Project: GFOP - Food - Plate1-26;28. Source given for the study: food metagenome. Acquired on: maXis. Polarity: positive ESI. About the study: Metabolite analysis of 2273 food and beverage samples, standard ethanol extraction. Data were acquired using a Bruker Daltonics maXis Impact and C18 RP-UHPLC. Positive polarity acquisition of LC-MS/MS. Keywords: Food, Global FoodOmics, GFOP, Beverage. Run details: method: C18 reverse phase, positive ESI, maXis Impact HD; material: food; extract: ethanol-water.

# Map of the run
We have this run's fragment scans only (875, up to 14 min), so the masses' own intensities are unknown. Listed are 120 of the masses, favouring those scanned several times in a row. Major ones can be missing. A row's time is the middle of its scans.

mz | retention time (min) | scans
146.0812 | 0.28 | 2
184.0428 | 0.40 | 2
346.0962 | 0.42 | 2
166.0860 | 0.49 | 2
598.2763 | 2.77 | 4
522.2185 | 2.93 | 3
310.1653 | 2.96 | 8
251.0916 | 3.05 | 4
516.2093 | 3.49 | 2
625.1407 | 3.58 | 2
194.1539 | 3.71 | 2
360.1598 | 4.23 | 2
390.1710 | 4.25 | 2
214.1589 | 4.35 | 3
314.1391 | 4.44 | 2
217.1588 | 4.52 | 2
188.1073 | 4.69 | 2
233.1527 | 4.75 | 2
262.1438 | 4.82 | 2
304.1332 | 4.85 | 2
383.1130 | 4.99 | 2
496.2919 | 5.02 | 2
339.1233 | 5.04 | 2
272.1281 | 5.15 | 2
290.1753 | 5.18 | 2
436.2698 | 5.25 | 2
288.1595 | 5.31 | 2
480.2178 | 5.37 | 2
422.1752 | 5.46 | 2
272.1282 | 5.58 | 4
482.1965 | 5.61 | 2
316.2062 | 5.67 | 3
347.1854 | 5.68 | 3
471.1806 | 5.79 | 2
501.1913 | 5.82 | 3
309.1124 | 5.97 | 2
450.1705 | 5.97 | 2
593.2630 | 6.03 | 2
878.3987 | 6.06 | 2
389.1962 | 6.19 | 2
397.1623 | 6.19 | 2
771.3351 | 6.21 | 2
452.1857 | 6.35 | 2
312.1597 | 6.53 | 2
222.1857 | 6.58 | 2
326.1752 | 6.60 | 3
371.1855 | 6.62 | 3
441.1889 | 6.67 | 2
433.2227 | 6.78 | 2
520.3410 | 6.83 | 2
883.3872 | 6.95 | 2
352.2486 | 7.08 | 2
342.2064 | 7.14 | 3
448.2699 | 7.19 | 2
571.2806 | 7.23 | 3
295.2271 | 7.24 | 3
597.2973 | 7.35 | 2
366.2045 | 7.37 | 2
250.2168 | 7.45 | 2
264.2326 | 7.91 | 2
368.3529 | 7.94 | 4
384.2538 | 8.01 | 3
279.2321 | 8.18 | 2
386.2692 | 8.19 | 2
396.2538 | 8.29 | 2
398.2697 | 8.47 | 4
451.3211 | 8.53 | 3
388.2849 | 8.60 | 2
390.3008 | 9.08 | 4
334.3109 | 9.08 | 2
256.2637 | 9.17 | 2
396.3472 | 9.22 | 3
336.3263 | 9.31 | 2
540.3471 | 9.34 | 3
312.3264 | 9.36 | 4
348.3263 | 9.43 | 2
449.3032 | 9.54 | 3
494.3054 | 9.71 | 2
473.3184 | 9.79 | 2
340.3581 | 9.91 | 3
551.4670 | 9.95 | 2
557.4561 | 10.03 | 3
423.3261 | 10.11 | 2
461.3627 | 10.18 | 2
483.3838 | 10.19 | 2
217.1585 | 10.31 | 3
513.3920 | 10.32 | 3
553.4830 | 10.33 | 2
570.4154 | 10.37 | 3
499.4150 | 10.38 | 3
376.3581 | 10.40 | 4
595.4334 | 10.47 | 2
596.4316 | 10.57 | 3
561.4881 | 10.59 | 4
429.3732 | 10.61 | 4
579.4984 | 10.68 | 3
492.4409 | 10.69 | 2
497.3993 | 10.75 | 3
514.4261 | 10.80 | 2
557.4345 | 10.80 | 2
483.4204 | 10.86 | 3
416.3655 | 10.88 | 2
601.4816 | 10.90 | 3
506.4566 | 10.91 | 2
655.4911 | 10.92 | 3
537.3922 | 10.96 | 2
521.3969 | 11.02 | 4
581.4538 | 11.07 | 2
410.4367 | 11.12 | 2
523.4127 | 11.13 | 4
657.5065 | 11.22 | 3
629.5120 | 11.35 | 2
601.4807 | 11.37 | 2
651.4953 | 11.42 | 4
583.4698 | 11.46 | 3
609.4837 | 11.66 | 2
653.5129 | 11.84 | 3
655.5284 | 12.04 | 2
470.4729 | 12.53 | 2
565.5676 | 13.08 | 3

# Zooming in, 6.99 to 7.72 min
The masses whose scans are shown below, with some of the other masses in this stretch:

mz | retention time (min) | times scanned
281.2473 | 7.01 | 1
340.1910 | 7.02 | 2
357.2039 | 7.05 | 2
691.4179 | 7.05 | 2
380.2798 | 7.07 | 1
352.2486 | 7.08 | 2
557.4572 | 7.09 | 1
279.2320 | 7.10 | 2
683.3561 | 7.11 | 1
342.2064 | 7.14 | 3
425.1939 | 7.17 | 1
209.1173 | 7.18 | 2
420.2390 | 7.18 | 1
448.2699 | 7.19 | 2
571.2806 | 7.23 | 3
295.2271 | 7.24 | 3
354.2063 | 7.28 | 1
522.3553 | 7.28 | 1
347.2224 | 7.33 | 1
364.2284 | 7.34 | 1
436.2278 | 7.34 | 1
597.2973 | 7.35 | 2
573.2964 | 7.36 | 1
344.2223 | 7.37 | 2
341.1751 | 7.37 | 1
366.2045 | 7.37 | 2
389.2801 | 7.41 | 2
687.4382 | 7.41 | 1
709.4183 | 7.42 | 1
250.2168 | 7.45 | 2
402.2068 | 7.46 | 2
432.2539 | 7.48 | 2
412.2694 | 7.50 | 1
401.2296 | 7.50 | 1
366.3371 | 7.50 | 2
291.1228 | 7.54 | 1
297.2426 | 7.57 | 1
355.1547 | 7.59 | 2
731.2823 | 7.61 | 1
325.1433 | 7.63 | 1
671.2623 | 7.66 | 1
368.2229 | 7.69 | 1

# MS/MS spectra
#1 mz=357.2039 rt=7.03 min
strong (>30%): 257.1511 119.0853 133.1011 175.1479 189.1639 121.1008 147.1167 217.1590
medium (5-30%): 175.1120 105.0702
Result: C20H30NaO4+; most likely C20H30O4 as [M+Na]+. No structure assigned.
Chance of each structure for C20H30O4 [M+Na]+: Crispanone, CC=C(C)C(=O)OC1C=C(C)CCC2(O)C(C(C)C)CC(=O)C12C: 18%; Lapidine, CC=C(C)C(=O)OC1CC(C)=CC(=O)C2(C)CCC(O)(C(C)C)C12: 9%; none of these: 73%
Annotated peaks: 257.1511 C15H22NaO2+; 217.1590 C15H21O+; 189.1639 C14H21+; 175.1479 C13H19+; 175.1120 C12H15O+; 147.1167 C11H15+; 133.1011 C10H13+; 121.1008 C9H13+; 119.0853 C9H11+; 105.0702 C8H9+

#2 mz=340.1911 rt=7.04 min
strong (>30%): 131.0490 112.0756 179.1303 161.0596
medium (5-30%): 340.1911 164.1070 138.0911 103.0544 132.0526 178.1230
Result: Ion formula C21H26NO3+; adduct and structure open. Likely class: Benzodioxoles.
Annotated peaks: 340.1911 C21H26NO3+ precursor; 179.1303 C11H17NO+•; 178.1230 C11H16NO+; 164.1070 C10H14NO+; 161.0596 C10H9O2+; 138.0911 C8H12NO+; 131.0490 C9H7O+; 112.0756 C6H10NO+; 103.0544 C8H7+

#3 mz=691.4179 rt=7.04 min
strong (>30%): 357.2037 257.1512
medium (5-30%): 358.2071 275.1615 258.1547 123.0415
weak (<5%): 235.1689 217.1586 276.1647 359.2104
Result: Comes out with scan 1, and together they fit one molecule, C20H30O4, as [M+Na]+ there and [2M+Na]+ here. So this ion is probably C40H60NaO8+.
Annotated peaks: 357.2037 C20H30NaO4+; 275.1615 C15H24NaO3+; 257.1512 C15H22NaO2+; 123.0415 C5H8NaO2+

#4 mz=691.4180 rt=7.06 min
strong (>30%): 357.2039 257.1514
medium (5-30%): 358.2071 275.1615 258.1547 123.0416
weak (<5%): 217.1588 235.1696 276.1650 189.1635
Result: Elutes with scan 1, and together they fit one molecule, C20H30O4, as [M+Na]+ there and [2M+Na]+ here. That would make the ion C40H60NaO8+.
Annotated peaks: 357.2039 C20H30NaO4+; 275.1615 C15H24NaO3+; 257.1514 C15H22NaO2+; 217.1588 C15H21O+; 123.0416 C5H8NaO2+

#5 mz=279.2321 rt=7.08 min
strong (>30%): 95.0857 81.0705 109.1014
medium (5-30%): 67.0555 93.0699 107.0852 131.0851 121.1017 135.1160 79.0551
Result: Likely the lipid FA 18:3 (C18H30O2, [M+H]+).
Annotated peaks: 135.1160 C10H15+; 131.0851 C10H11+; 121.1017 C9H13+; 109.1014 C8H13+; 107.0852 C8H11+; 95.0857 C7H11+; 93.0699 C7H9+; 81.0705 C6H9+; 79.0551 C6H7+

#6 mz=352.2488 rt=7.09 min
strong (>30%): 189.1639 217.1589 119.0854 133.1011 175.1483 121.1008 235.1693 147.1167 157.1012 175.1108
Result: Elutes with scan 1, and together they fit one molecule, C20H30O4, as [M+Na]+ there and [M+NH4]+ here. That would make the ion C20H34NO4+.
Chance of each structure for C20H30O4 [M+NH4]+: Crispanone, CC=C(C)C(=O)OC1C=C(C)CCC2(O)C(C(C)C)CC(=O)C12C: 11%; Lapidine, CC=C(C)C(=O)OC1CC(C)=CC(=O)C2(C)CCC(O)(C(C)C)C12: 11%; none of these: 78%
Annotated peaks: 235.1693 C15H23O2+; 217.1589 C15H21O+; 189.1639 C14H21+; 175.1483 C13H19+; 175.1108 C12H15O+; 157.1012 C12H13+; 147.1167 C11H15+; 133.1011 C10H13+; 121.1008 C9H13+; 119.0854 C9H11+

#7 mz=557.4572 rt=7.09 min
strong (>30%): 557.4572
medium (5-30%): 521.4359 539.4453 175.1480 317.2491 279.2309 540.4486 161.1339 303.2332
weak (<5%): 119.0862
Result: Appears at about the same time as scan 5, and the two masses fit one molecule, C18H30O2, as [M+H]+ there and [2M+H]+ here. So this ion is probably C36H61O4+.
Annotated peaks: 557.4572 C36H61O4+ precursor; 539.4453 C36H59O3+ (loss of H2O); 521.4359 C36H57O2+ (loss of 2 H2O); 279.2309 C18H31O2+; 175.1480 C13H19+; 119.0862 C9H11+

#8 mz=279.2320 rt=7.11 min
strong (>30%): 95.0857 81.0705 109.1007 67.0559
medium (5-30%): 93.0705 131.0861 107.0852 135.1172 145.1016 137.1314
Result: Likely the lipid FA 18:3 (C18H30O2, [M+H]+).
Annotated peaks: 145.1016 C11H13+; 137.1314 C10H17+; 135.1172 C10H15+; 131.0861 C10H11+; 109.1007 C8H13+; 107.0852 C8H11+; 95.0857 C7H11+; 93.0705 C7H9+; 81.0705 C6H9+

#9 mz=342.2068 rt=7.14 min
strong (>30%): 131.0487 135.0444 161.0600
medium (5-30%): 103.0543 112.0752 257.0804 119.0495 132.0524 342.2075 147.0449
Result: Ion formula C21H28NO3+; adduct and structure open. Likely class: Benzodioxoles.
Annotated peaks: 342.2075 C21H28NO3+ precursor; 161.0600 C10H9O2+; 147.0449 C9H7O2+; 135.0444 C8H7O2+; 131.0487 C9H7O+; 119.0495 C8H7O+; 112.0752 C6H10NO+; 103.0543 C8H7+

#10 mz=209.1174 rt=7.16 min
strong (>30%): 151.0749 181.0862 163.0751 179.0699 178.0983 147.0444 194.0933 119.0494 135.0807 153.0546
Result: Ion formula C12H17O3+; adduct and structure open.
Annotated peaks: 194.0933 C11H14O3+•; 181.0862 C10H13O3+ (loss of C2H4); 179.0699 C10H11O3+ (loss of C2H6); 178.0983 C11H14O2+•; 163.0751 C10H11O2+ (loss of C2H6O); 153.0546 C8H9O3+ (loss of C4H8); 151.0749 C9H11O2+ (loss of C3H6O); 147.0444 C9H7O2+; 135.0807 C9H11O+ (loss of C3H6O2); 119.0494 C8H7O+ (loss of C4H10O2)

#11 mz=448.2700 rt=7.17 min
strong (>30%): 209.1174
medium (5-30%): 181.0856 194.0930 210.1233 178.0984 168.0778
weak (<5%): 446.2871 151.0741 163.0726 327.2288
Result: Ion formula probably C25H38NO6+.
Annotated peaks: 209.1174 C12H17O3+; 194.0930 C11H14O3+•; 181.0856 C10H13O3+

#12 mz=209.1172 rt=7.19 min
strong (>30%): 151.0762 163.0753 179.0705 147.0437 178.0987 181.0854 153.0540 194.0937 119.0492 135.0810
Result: C12H17O3+; most likely C12H16O3 as [M+H]+. No structure assigned.
Chance of each structure for C12H16O3 [M+H]+: Isoelemicin, CC=Cc1cc(OC)c(OC)c(OC)c1: 42%; alpha-Asarone, CC=Cc1cc(OC)c(OC)cc1OC: 17%; none of these: 41%
Annotated peaks: 194.0937 C11H14O3+•; 181.0854 C10H13O3+ (loss of C2H4); 179.0705 C10H11O3+ (loss of C2H6); 178.0987 C11H14O2+•; 163.0753 C10H11O2+ (loss of C2H6O); 153.0540 C8H9O3+ (loss of C4H8); 151.0762 C9H11O2+ (loss of C3H6O); 147.0437 C9H7O2+; 135.0810 C9H11O+ (loss of C3H6O2); 119.0492 C8H7O+ (loss of C4H10O2)

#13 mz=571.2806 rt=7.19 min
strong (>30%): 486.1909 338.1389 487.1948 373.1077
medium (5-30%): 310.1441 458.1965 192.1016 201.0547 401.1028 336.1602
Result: Tentatively O=C(C1C=CC(c2ccc3c(c2)OCO3)C(C=Cc2ccc3c(c2)OCO3)C1C(=O)N1CCCCC1)N1CCCCC1 or a related isomer (C34H38N2O6, [M+H]+). Likely class: Benzodioxoles.
Chance of each structure for C34H38N2O6 [M+H]+: O=C(C1C=CC(c2ccc3c(c2)OCO3)C(C=Cc2ccc3c(c2)OCO3)C1C(=O)N1CCCCC1)N1CCCCC1: 29%; O=C(C1C=CC(c2ccc3c(c2)OCO3)C(C(=O)N2CCCCC2)C1C=Cc1ccc2c(c1)OCO2)N1CCCCC1: 13%; Pipercyclobutanamide A(rel), O=C(C=CC1C(C=Cc2ccc3c(c2)OCO3)C(C(=O)N2CCCCC2)C1c1ccc2c(c1)OCO2)N1CCCCC1: 5%; O=C(C=CC1C(c2ccc3c(c2)OCO3)C=CC(C(=O)N2CCCCC2)C1c1ccc2c(c1)OCO2)N1CCCCC1: 5%; O=C(C1C(C=Cc2ccc3c(c2)OCO3)C(C=Cc2ccc3c(c2)OCO3)C1C(=O)N1CCCCC1)N1CCCCC1: 3%; none of these: 45%
Annotated peaks: 486.1909 C29H28NO6+ (loss of C5H11N); 458.1965 C28H28NO5+; 401.1028 C24H17O6+; 373.1077 C23H17O5+; 338.1389 C20H20NO4+; 336.1602 C21H22NO3+; 310.1441 C19H20NO3+; 201.0547 C12H9O3+; 192.1016 C11H14NO2+

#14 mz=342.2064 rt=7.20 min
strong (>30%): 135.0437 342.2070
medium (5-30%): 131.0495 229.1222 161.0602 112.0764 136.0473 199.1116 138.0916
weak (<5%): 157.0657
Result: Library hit: Pipernonaline; C21H27NO3; [M+H]+; C(CC=CC(=O)N1CCCCC1)CCC=Cc1ccc2c(c1)OCO2. (Organoheterocyclic compounds > Benzodioxoles).
Annotated peaks: 342.2070 C21H28NO3+ precursor; 229.1222 C15H17O2+ from *C=CCCCCC=Cc1ccc2c(c1)OCO2; 199.1116 C14H15O+; 161.0602 C10H9O2+ from *CC=Cc1ccc2c(c1)OCO2; 157.0657 C11H9O+; 138.0916 C8H12NO+ from *C=CC(=O)N1CCCCC1; 135.0437 C8H7O2+; 131.0495 C9H7O+; 112.0764 C6H10NO+ from *C(=O)N1CCCCC1

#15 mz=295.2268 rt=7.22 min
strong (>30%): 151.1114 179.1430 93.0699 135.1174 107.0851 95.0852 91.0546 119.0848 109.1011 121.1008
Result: C18H31O3+; most likely C18H30O3 as [M+H]+. No structure assigned.
Annotated peaks: 179.1430 C12H19O+; 151.1114 C10H15O+; 135.1174 C10H15+; 121.1008 C9H13+; 119.0848 C9H11+; 109.1011 C8H13+; 107.0851 C8H11+; 95.0852 C7H11+; 93.0699 C7H9+; 91.0546 C7H7+

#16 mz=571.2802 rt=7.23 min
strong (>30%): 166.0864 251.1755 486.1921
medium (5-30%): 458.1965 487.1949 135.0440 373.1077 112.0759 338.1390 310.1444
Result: C34H39N2O6+; most likely C34H38N2O6 as [M+H]+. No structure assigned. Likely class: Benzodioxoles.
Chance of each structure for C34H38N2O6 [M+H]+: O=C(C1C(C=Cc2ccc3c(c2)OCO3)C(C=Cc2ccc3c(c2)OCO3)C1C(=O)N1CCCCC1)N1CCCCC1: 18%; O=C(C1C(C=CC=Cc2ccc3c(c2)OCO3)C(c2ccc3c(c2)OCO3)C1C(=O)N1CCCCC1)N1CCCCC1 (in silico): 5%; none of these: 77%
Annotated peaks: 486.1921 C29H28NO6+ (loss of C5H11N); 458.1965 C28H28NO5+; 373.1077 C23H17O5+; 338.1390 C20H20NO4+; 310.1444 C19H20NO3+; 251.1755 C14H23N2O2+; 166.0864 C9H12NO2+; 135.0440 C8H7O2+; 112.0759 C6H10NO+

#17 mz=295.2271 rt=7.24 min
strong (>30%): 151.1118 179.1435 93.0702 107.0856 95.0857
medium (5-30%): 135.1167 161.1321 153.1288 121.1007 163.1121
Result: C18H31O3+; most likely C18H30O3 as [M+H]+. No structure assigned.
Annotated peaks: 179.1435 C12H19O+; 163.1121 C11H15O+; 161.1321 C12H17+; 151.1118 C10H15O+; 135.1167 C10H15+; 121.1007 C9H13+; 107.0856 C8H11+; 95.0857 C7H11+; 93.0702 C7H9+

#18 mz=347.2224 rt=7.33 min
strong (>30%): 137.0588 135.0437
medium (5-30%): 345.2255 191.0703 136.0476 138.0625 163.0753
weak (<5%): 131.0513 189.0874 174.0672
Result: C21H31O4+; most likely C21H30O4 as [M+H]+. No structure assigned.
Annotated peaks: 191.0703 C11H11O3+; 163.0753 C10H11O2+; 137.0588 C8H9O2+; 135.0437 C8H7O2+

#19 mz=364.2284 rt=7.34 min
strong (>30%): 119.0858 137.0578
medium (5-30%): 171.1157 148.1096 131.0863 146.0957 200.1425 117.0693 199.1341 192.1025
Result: By mass alone: 119.0858 C9H11+, 117.0693 C9H9+.

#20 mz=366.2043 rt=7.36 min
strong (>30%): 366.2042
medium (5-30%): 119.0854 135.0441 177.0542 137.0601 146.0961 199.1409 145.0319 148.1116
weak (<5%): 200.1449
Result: [M+Na]+ of C21H29NO3, probably Piperolein B, O=C(CCCCCCC=Cc1ccc2c(c1)OCO2)N1CCCCC1. Likely class: Benzodioxoles. Another ion of the same compound would help confirm this.
Annotated peaks: 366.2042 C21H29NNaO3+ precursor; 177.0542 C10H9O3+; 148.1116 C10H14N+; 146.0961 C10H12N+; 137.0601 C8H9O2+; 135.0441 C8H7O2+; 119.0854 C9H11+

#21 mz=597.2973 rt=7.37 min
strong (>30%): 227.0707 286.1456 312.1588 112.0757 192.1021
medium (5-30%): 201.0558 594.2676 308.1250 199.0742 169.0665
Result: C36H41N2O6+; most likely C36H40N2O6 as [M+H]+. No structure assigned. Likely class: Benzodioxoles.
Chance of each structure for C36H40N2O6 [M+H]+: O=C(C1C=CC(C=Cc2ccc3c(c2)OCO3)C(C=Cc2ccc3c(c2)OCO3)C1C(=O)N1CCCCC1)N1CCCCC1: 7%; Pipercyclobutanamide B, O=C(C=CC1C(C=CC=Cc2ccc3c(c2)OCO3)C(C(=O)N2CCCCC2)C1c1ccc2c(c1)OCO2)N1CCCCC1: 5%; O=C(C=CC1C(C=Cc2ccc3c(c2)OCO3)C(C=Cc2ccc3c(c2)OCO3)C1C(=O)N1CCCCC1)N1CCCCC1: 4%; O=C(C=CC1C(C=Cc2ccc3c(c2)OCO3)C(C=CC(=O)N2CCCCC2)C1c1ccc2c(c1)OCO2)N1CCCCC1 (in silico): 4%; none of these: 80%
Annotated peaks: 312.1588 C19H22NO3+; 308.1250 C16H20O6+•; 286.1456 C20H18N2+•; 227.0707 C14H11O3+; 192.1021 C11H14NO2+; 112.0757 C6H10NO+

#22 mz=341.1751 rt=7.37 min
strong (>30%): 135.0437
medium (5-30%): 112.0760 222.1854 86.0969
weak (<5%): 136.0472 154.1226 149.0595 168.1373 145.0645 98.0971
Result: C21H25O4+; most likely C21H24O4 as [M+H]+. No structure assigned.
Annotated peaks: 135.0437 C8H7O2+

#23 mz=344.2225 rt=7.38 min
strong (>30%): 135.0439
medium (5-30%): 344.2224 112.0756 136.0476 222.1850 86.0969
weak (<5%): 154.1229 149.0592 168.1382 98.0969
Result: Appears at about the same time as scan 20, and the two masses fit one molecule, C21H29NO3, as [M+Na]+ there and [M+H]+ here. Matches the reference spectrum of Piperolein B. Formula C21H29NO3, ion [M+H]+, structure O=C(CCCCCCC=Cc1ccc2c(c1)OCO2)N1CCCCC1. Class: Organoheterocyclic compounds > Benzodioxoles.
Annotated peaks: 344.2224 C21H30NO3+ precursor; 222.1850 C14H24NO+ from *C=CCCCCCCC(=O)N1CCCCC1; 154.1229 C9H16NO+ from *CCCC(=O)N1CCCCC1; 135.0439 C8H7O2+; 112.0756 C6H10NO+ from *C(=O)N1CCCCC1; 98.0969 C6H12N+; 86.0969 C5H12N+ from *N1CCCCC1

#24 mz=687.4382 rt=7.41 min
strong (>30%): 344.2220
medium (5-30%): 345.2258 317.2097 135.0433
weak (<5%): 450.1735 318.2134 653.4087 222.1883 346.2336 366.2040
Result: Elutes with scan 20, and the two masses fit one molecule, C21H29NO3, as [M+Na]+ there and [2M+H]+ here. That would make the ion C42H59N2O6+.
Annotated peaks: 344.2220 C21H30NO3+; 135.0433 C8H7O2+

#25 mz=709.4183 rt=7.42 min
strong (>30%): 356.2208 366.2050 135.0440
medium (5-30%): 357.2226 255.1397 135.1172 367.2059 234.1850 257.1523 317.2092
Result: Appears at about the same time as scan 20, and the two masses fit one molecule, C21H29NO3, as [M+Na]+ there and [2M+Na]+ here. That would make the ion C42H58N2NaO6+.
Annotated peaks: 317.2092 C18H30NaO3+; 234.1850 C15H24NO+; 135.1172 C10H15+; 135.0440 C8H7O2+

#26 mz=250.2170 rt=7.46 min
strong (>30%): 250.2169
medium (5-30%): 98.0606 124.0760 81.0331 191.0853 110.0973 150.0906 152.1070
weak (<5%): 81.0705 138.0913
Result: Tentatively the lipid FA 12:2 amide of pyrrolidine (C16H27NO, [M+H]+).
Annotated peaks: 250.2169 C16H28NO+ precursor; 152.1070 C9H14NO+ (loss of C7H14); 150.0906 C9H12NO+; 138.0913 C8H12NO+; 124.0760 C7H10NO+; 110.0973 C7H12N+; 98.0606 C5H8NO+; 81.0705 C6H9+; 81.0331 C5H5O+

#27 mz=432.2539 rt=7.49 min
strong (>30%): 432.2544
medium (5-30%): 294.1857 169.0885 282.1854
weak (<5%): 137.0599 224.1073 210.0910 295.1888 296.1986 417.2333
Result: Ion formula probably C28H34NO3+.
Annotated peaks: 432.2544 C28H34NO3+ precursor; 294.1857 C20H24NO+; 282.1854 C19H24NO+; 224.1073 C15H14NO+; 210.0910 C14H12NO+; 169.0885 C12H11N+•; 137.0599 C8H9O2+

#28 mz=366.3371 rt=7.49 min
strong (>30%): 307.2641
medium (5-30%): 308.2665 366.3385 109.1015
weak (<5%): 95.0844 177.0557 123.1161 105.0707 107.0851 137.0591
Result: C23H44NO2+; most likely C23H44NO2 as [M]+. No structure assigned.
Annotated peaks: 366.3385 C23H44NO2+ precursor; 307.2641 C20H35O2+ (loss of C3H9N); 109.1015 C8H13+

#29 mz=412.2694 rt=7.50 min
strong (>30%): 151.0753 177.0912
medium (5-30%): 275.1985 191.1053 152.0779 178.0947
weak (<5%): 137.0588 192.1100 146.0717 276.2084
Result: Tentatively CCCCCC(CC(CCc1ccc(OC)c(OC)c1)OC(C)=O)OC(C)=O or a related isomer (C22H34O6, [M+NH4]+). Another ion of the same compound would help confirm this.
Annotated peaks: 177.0912 C11H13O2+; 151.0753 C9H11O2+; 137.0588 C8H9O2+

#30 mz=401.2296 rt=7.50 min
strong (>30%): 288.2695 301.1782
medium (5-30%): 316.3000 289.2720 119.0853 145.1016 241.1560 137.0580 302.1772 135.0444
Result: Ion formula probably C22H34NaO5+. Some main peaks are unassigned, so the spectrum may be mixed.

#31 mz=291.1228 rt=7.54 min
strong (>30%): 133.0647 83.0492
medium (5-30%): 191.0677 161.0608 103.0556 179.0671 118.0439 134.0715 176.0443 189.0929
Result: Formula candidates: C16H19O5+, score 0.72. If right, neutral C16H18O5, [M+H]+. Assuming C16H19O5+: assigned product ions: 133.0647 C9H9O+, 83.0492 C5H7O+.

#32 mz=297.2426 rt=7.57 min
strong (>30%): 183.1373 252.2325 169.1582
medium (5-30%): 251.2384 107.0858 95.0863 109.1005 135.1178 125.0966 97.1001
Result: C18H33O3+; most likely C18H32O3 as [M+H]+. No structure assigned.
Annotated peaks: 183.1373 C11H19O2+; 169.1582 C11H21O+; 125.0966 C8H13O+; 109.1005 C8H13+; 107.0858 C8H11+; 95.0863 C7H11+

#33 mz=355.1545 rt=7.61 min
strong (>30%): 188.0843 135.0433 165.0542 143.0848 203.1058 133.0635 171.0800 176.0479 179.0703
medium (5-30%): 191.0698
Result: [M+H]+ of C21H22O5, probably CC=Cc1cc(OC)c2c(c1)C(C)C(c1cc(OC)c3c(c1)OCO3)O2. Likely class: 2-arylbenzofuran flavonoids.
Chance of each structure for C21H22O5 [M+H]+: CC=Cc1cc(OC)c2c(c1)C(C)C(c1cc(OC)c3c(c1)OCO3)O2: 85%; none of these: 15%
Annotated peaks: 203.1058 C13H15O2+ from *C1Oc2c(OC)cc(C=CC)cc2C1C; 191.0698 C11H11O3+; 179.0703 C10H11O3+; 171.0800 C12H11O+; 165.0542 C9H9O3+; 143.0848 C11H11+; 135.0433 C8H7O2+

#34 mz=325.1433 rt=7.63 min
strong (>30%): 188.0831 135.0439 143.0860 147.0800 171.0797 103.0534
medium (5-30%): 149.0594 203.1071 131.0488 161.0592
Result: [M+H]+ of C20H20O4; best candidate, uncertain: Licarin, CC=Cc1cc(OC)c2c(c1)C(C)C(c1ccc3c(c1)OCO3)O2.
Chance of each structure for C20H20O4 [M+H]+: Licarin, CC=Cc1cc(OC)c2c(c1)C(C)C(c1ccc3c(c1)OCO3)O2: 55%; CC=Cc1cc(OC)c2c(c1)C(C)C(c1ccc3cc1OCO3)O2: 3%; none of these: 42%
Annotated peaks: 203.1071 C13H15O2+; 188.0831 C12H12O2+•; 171.0797 C12H11O+; 161.0592 C10H9O2+; 149.0594 C9H9O2+; 147.0800 C10H11O+; 143.0860 C11H11+; 135.0439 C8H7O2+; 131.0488 C9H7O+; 103.0534 C8H7+

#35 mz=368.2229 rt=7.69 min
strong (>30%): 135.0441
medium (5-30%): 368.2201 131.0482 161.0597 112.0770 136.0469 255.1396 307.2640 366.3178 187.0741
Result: Ion formula C23H30NO3+; adduct and structure open. Likely class: Benzodioxoles. A better scan would help confirm this.
Annotated peaks: 368.2201 C23H30NO3+ precursor; 161.0597 C10H9O2+; 135.0441 C8H7O2+; 131.0482 C9H7O+

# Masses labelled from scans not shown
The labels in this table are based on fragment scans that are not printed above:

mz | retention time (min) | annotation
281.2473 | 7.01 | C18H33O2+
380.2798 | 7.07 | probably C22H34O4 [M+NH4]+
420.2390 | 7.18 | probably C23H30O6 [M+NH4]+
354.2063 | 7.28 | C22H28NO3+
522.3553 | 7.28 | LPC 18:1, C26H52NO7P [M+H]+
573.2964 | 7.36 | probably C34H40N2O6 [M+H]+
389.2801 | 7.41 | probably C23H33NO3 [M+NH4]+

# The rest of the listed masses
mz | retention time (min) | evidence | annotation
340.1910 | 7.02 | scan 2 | C21H26NO3+
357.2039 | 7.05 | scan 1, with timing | probably [M+Na]+ of the molecule that gives 352.2486 (C20H30O4)
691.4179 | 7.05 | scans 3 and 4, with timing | probably [2M+Na]+ of the molecule that gives 352.2486 (C20H30O4)
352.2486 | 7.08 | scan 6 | probably C20H30O4 [M+NH4]+
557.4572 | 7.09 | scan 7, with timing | probably [2M+H]+ of the molecule that gives 279.2320 (likely FA 18:3)
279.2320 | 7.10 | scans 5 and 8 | likely FA 18:3, C18H30O2 [M+H]+
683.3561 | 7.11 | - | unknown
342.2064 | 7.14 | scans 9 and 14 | putatively Pipernonaline, C21H27NO3 [M+H]+
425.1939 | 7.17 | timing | probably [M+Na]+ of the molecule that gives 420.2390 (C23H30O6)
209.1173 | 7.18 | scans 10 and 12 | probably C12H16O3 [M+H]+
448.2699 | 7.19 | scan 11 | tentatively C25H38NO6+
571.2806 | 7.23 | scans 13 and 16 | tentatively O=C(C1C=CC(c2ccc3c(c2)OCO3)C(C=Cc2ccc3c(c2)OCO3)C1C(=O)N1CCCCC1)N1CCCCC1 or an isomer, C34H38N2O6 [M+H]+
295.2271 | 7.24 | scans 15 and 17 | probably C18H30O3 [M+H]+
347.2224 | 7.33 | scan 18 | probably C21H30O4 [M+H]+
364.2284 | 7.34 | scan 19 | unknown
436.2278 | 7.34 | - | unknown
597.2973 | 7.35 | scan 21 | probably C36H40N2O6 [M+H]+
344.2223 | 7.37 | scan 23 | putatively Piperolein B, C21H29NO3 [M+H]+
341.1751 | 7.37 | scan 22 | probably C21H24O4 [M+H]+
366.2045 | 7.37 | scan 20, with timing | probably [M+Na]+ of the molecule that gives 344.2223 (putatively Piperolein B)
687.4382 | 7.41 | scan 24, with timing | probably [2M+H]+ of the molecule that gives 344.2223 (putatively Piperolein B)
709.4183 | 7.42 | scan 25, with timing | probably [2M+Na]+ of the molecule that gives 344.2223 (putatively Piperolein B)
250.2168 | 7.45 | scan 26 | tentatively FA 12:2 amide of pyrrolidine, C16H27NO [M+H]+
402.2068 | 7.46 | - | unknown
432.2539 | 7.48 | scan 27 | tentatively C28H34NO3+
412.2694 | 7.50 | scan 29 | tentatively CCCCCC(CC(CCc1ccc(OC)c(OC)c1)OC(C)=O)OC(C)=O or an isomer, C22H34O6 [M+NH4]+
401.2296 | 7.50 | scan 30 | tentatively C22H34NaO5+ (the spectrum may be mixed)
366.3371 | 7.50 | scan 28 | probably C23H44NO2 [M]+
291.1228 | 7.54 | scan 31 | unknown
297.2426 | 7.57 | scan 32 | probably C18H32O3 [M+H]+
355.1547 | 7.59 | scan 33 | likely CC=Cc1cc(OC)c2c(c1)C(C)C(c1cc(OC)c3c(c1)OCO3)O2, C21H22O5 [M+H]+
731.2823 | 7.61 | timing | probably [2M+Na]+ of the molecule that gives 355.1547 (C21H22O5)
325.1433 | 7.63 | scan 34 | tentatively Licarin, C20H20O4 [M+H]+
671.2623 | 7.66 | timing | probably [2M+Na]+ of the molecule that gives 325.1433 (tentatively Licarin)
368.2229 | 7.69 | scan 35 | probably C23H30NO3+

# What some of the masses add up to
- At 7.08 min, 3 masses probably come from one molecule, C20H30O4: 352.2486 [M+NH4]+, 357.2039 [M+Na]+ and 691.4179 [2M+Na]+.
- At 7.10 min, 2 masses probably come from one molecule, likely FA 18:3 (C18H30O2): 279.2320 [M+H]+ and 557.4572 [2M+H]+.
- At 7.18 min, 2 masses probably come from one molecule, C23H30O6: 420.2390 [M+NH4]+ and 425.1939 [M+Na]+.
- At 7.37 min, 4 masses probably come from one molecule, putatively Piperolein B (C21H29NO3): 344.2223 [M+H]+, 366.2045 [M+Na]+, 687.4382 [2M+H]+ and 709.4183 [2M+Na]+.
- At 7.59 min, 2 masses probably come from one molecule, likely CC=Cc1cc(OC)c2c(c1)C(C)C(c1cc(OC)c3c(c1)OCO3)O2 (C21H22O5): 355.1547 [M+H]+ and 731.2823 [2M+Na]+.
- At 7.63 min, 2 masses probably come from one molecule, tentatively Licarin (C20H20O4): 325.1433 [M+H]+ and 671.2623 [2M+Na]+.